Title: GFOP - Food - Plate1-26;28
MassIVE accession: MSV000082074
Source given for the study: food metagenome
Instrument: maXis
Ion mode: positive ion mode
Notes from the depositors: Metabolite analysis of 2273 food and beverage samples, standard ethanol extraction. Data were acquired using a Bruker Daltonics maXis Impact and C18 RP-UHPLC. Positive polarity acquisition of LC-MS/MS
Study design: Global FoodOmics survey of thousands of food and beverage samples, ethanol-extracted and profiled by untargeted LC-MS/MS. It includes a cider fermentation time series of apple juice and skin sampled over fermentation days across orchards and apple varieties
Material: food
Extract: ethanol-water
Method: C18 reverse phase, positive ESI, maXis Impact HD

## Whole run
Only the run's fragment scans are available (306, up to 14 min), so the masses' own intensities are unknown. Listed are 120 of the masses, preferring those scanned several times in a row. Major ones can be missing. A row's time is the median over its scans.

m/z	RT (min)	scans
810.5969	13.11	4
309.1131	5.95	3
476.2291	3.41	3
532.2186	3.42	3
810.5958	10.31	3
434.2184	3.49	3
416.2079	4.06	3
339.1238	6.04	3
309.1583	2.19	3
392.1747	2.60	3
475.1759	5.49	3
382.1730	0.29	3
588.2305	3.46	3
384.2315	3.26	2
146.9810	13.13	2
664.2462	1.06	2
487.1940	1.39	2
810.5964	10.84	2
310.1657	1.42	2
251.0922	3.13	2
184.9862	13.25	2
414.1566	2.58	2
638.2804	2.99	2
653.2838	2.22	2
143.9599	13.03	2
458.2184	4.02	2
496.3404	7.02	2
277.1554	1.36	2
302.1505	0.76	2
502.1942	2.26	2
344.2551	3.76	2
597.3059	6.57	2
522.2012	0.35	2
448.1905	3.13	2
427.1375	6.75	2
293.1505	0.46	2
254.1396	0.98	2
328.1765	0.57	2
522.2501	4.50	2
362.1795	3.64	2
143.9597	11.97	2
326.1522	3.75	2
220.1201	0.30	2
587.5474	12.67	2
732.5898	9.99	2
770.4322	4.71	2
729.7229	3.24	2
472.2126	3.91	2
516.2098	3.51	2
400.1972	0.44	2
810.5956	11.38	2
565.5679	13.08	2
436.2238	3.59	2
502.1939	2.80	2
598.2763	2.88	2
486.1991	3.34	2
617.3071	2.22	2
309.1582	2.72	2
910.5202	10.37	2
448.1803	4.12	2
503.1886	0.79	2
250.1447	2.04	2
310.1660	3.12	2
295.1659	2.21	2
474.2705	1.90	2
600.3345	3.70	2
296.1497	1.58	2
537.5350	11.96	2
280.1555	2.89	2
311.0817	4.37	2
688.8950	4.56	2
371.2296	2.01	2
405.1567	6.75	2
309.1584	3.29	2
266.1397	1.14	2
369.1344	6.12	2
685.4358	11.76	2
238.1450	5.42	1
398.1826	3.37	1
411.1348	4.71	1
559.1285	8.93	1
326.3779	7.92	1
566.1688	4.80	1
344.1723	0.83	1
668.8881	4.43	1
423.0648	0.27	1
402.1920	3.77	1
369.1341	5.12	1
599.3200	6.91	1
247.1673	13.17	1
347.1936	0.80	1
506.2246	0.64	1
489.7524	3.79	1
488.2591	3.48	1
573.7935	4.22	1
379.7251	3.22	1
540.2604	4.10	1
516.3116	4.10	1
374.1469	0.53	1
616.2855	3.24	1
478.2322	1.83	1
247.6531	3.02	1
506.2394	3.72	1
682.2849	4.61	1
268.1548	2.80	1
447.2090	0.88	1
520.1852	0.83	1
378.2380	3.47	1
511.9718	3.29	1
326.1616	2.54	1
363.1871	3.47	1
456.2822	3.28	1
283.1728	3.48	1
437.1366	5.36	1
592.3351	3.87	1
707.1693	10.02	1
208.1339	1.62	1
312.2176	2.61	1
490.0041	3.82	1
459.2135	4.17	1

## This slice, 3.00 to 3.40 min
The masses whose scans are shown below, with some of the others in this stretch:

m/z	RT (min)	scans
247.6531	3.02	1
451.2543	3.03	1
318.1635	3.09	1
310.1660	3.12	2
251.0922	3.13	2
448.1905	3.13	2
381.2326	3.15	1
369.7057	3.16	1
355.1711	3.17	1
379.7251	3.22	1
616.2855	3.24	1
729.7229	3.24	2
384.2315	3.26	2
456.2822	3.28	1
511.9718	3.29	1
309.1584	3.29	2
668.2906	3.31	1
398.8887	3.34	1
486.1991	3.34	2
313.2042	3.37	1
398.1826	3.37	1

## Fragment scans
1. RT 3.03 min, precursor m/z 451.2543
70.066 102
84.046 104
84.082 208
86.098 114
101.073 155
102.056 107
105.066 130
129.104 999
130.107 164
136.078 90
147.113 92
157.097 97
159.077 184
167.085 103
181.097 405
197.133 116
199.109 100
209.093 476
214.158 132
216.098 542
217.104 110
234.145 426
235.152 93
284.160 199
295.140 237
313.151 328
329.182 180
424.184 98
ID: By mass alone: 159.077 C6H11N2O3+, 129.104 C6H13N2O+, 105.066 C3H9N2O2+, 102.056 C4H8NO2+, 86.098 C5H12N+, 84.082 C5H10N+, 84.046 C4H6NO+, 70.066 C4H8N+. Often a marker: 84.082 (lysine or pipecolate immonium); isomers are possible.

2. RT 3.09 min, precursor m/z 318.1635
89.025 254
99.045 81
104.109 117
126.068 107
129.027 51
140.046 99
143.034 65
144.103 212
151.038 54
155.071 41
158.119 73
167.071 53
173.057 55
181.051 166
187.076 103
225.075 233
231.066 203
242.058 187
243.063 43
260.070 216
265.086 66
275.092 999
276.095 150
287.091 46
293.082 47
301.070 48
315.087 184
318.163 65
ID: By mass alone: 158.119 C8H16NO2+, 104.109 C5H14NO+, 99.045 C5H7O2+.

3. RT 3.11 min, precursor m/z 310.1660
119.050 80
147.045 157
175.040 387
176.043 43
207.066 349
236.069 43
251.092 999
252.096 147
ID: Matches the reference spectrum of Sinapine. Formula C16H24NO5, ion [M]+, structure C(=O)(C=Cc1cc(OC)c(O)c(OC)c1)OCC[N+](C)(C)C.
Fragment ions:
- 251.092: C13H15O5+ (*CCOC(=O)C=Cc1cc(OC)c(O)c(OC)c1)
- 207.066: C11H11O4+ (*C(=O)C=Cc1cc(OC)c(O)c(OC)c1)
- 147.045: C9H7O2+ coumaroyl acylium
- 119.050: C8H7O+ loss of C8H17NO4

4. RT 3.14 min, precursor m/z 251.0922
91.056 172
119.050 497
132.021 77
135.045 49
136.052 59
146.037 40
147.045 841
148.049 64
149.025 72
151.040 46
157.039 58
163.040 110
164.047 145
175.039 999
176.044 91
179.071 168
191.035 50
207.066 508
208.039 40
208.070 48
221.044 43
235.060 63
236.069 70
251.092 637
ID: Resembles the [M+H]+ spectrum of Sinapic acid (COc1cc(C=CC(=O)O)cc(OC)c1O, m/z 225.0757); the precursor differs by +C2H2. Likely C13H14O5, observed as [M+H]+. Most simply C2H2 more (two carbons and a double bond), position undetermined. The scaffold is a hypothesis.
Fragment ions:
- 251.092: C13H15O5+ precursor
- 207.066: C11H11O4+ loss of C2H4O
- 179.071: C10H11O3+ loss of C3H4O2
- 175.039: C10H7O3+ loss of C3H8O2
- 164.047: C9H8O3+•
- 163.040: C9H7O3+ loss of C4H8O2
- 147.045: C9H7O2+ loss of C4H8O3
- 135.045: C8H7O2+ loss of C5H8O3
- 119.050: C8H7O+ loss of C5H8O4

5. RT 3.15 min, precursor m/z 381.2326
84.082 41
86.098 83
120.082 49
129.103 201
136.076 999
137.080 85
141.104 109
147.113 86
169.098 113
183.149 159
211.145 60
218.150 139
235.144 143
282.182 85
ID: By mass alone: 141.104 C7H13N2O+, 129.103 C6H13N2O+.

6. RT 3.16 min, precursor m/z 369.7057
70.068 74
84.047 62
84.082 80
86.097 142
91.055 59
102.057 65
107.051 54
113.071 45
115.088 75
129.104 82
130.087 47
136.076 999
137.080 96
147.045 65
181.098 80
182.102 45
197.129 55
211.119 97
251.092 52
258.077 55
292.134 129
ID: By mass alone: 129.104 C6H13N2O+, 107.051 C7H7O+, 91.055 C7H7+, 86.097 C5H12N+, 84.082 C5H10N+.

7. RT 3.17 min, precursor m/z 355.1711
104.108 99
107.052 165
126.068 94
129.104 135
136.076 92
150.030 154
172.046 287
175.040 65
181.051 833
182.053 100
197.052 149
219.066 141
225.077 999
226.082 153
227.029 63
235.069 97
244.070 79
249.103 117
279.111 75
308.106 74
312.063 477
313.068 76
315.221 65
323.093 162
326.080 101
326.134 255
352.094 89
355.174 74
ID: By mass alone: 150.030 C6H4N3O2+, 129.104 C6H13N2O+, 104.108 C5H14NO+.

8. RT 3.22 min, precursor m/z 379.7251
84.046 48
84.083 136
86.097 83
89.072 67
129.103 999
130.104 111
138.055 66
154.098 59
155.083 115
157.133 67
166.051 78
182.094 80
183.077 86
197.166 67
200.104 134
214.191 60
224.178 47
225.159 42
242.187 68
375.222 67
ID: By mass alone: 129.103 C6H13N2O+, 89.072 C3H9N2O+, 86.097 C5H12N+.

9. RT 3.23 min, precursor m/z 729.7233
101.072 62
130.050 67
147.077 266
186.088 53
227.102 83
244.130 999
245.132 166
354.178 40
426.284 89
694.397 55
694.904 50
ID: By mass alone: 147.077 C5H11N2O3+, 130.050 C5H8NO3+, 101.072 C4H9N2O+.

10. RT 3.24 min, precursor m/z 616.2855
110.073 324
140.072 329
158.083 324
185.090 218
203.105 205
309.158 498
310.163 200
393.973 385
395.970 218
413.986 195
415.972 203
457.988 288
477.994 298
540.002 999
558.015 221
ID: By mass alone: 158.083 C7H12NO3+, 140.072 C7H10NO2+.

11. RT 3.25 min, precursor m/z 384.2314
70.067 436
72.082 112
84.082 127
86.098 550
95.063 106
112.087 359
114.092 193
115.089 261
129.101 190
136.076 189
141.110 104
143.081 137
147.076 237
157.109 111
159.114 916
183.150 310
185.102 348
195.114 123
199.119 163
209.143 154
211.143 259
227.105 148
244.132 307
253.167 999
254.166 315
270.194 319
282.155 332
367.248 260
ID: By mass alone: 114.092 C6H12NO+, 84.082 C5H10N+, 72.082 C4H10N+.

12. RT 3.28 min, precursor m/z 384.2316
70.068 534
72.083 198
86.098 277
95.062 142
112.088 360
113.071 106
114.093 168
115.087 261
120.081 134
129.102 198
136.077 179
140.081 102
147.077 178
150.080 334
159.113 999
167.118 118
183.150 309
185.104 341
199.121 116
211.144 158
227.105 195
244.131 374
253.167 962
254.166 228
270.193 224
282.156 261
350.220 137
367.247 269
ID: By mass alone: 147.077 C5H11N2O3+, 136.077 C8H10NO+, 120.081 C8H10N+, 115.087 C5H11N2O+, 114.093 C6H12NO+, 113.071 C5H9N2O+, 95.062 C5H7N2+. Often a marker: 136.077 (tyrosine immonium); isomers are possible.

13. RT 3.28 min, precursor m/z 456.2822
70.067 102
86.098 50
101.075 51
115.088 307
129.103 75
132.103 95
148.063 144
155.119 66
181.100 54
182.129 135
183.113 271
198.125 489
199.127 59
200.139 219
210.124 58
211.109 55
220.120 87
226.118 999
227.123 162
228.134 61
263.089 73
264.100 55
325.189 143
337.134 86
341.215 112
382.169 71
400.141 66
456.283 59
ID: Likely formula C21H37N5O6 ([M+H]+, ion C21H38N5O6+).
Fragment ions:
- 456.283: C21H38N5O6+ precursor
- 325.189: C15H25N4O4+ loss of C6H13NO2
- 228.134: C10H18N3O3+
- 211.109: C10H15N2O3+
- 210.124: C10H16N3O2+
- 198.125: C9H16N3O2+
- 183.113: C9H15N2O2+
- 182.129: C9H16N3O+
- 155.119: C8H15N2O+
- 148.063: C6H6N5+
- 132.103: C6H14NO2+
- 129.103: C6H13N2O+
Chance of each structure for C21H37N5O6 [M+H]+:
- CC(C)CC(NC(=O)C(NC(=O)C(CCC(N)=O)NC(=O)C1CCCN1)C(C)C)C(=O)O (in silico) 8%
- CCC(C)C(NC(=O)C(NC(=O)C(CCC(N)=O)NC(=O)C1CCCN1)C(C)C)C(=O)O (in silico) 7%
- not listed 85%

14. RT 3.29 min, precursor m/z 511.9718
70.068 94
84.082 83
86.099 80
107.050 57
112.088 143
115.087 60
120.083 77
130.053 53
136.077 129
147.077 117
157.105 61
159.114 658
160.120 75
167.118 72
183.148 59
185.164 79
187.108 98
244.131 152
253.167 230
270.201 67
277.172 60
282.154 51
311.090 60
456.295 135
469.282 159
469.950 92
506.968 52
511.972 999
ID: By mass alone: 147.077 C5H11N2O3+, 136.077 C8H10NO+, 115.087 C5H11N2O+. Often a marker: 136.077 (tyrosine immonium); isomers are possible.

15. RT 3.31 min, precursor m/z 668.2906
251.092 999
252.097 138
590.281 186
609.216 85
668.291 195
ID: Tentative composition C32H46NO14+.
Fragment ions:
- 668.291: C32H46NO14+ precursor
- 251.092: C13H15O5+
Chance of each structure for C32H42O14 [M+NH4]+:
- COc1cc(C=CC(=O)OCCOCCOCCOCCOCCOC(=O)C=Cc2cc(OC)c(O)c(OC)c2)cc(OC)c1O (in silico) 20%
- not listed 80%

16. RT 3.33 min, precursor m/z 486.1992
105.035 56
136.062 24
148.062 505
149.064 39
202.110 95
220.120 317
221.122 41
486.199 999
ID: Tentative composition C23H28N5O7+.
Fragment ions:
- 486.199: C23H28N5O7+ precursor
- 148.062: C6H6N5+
- 136.062: C5H6N5+
- 105.035: C7H5O+

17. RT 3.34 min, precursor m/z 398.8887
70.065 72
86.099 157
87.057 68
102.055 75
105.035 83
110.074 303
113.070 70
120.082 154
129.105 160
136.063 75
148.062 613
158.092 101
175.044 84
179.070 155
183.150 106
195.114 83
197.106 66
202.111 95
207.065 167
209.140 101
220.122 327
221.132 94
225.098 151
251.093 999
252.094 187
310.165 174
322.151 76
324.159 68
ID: By mass alone: 120.082 C8H10N+, 102.055 C4H8NO2+, 87.057 C3H7N2O+, 70.065 C4H8N+. Often a marker: 120.082 (phenylalanine immonium); isomers are possible.

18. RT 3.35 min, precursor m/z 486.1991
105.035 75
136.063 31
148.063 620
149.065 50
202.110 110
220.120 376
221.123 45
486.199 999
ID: Tentative composition C23H28N5O7+.
Fragment ions:
- 486.199: C23H28N5O7+ precursor
- 148.063: C6H6N5+
- 136.063: C5H6N5+
- 105.035: C7H5O+

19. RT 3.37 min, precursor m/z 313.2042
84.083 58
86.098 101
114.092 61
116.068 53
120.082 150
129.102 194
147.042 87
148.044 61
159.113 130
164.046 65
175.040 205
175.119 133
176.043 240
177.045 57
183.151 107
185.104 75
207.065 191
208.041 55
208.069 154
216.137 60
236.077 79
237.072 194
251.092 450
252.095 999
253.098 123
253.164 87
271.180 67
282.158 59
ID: By mass alone: 120.082 C8H10N+.

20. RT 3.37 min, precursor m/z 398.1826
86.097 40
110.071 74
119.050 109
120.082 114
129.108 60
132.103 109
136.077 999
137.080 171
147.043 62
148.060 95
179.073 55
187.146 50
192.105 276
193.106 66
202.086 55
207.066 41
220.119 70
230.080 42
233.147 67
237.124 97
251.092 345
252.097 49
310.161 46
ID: Tentative composition C20H24N5O4+.
Fragment ions:
- 251.092: C11H13N3O4+•
- 237.124: C12H17N2O3+ loss of C8H7N3O
- 220.119: C10H14N5O+ loss of C10H10O3
- 136.077: C8H10NO+
- 132.103: C6H14NO2+
- 120.082: C8H10N+
- 119.050: C8H7O+
- 110.071: C5H8N3+
- 86.097: C5H12N+

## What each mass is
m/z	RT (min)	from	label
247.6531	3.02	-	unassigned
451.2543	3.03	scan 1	unassigned
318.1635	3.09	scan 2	unassigned
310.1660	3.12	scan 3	putatively Sinapine, C16H24NO5 [M]+
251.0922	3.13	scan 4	probably C13H14O5 [M+H]+
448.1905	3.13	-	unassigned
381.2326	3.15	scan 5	unassigned
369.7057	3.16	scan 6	unassigned
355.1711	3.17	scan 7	unassigned
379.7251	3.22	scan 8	unassigned
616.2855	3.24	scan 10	unassigned
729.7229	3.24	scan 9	unassigned
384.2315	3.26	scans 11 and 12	unassigned
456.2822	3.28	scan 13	probably C21H37N5O6 [M+H]+
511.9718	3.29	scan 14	unassigned
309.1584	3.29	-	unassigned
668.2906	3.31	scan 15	tentatively C32H46NO14+
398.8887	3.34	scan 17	unassigned
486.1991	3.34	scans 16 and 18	tentatively C23H28N5O7+
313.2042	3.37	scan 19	unassigned
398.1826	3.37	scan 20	tentatively C20H24N5O4+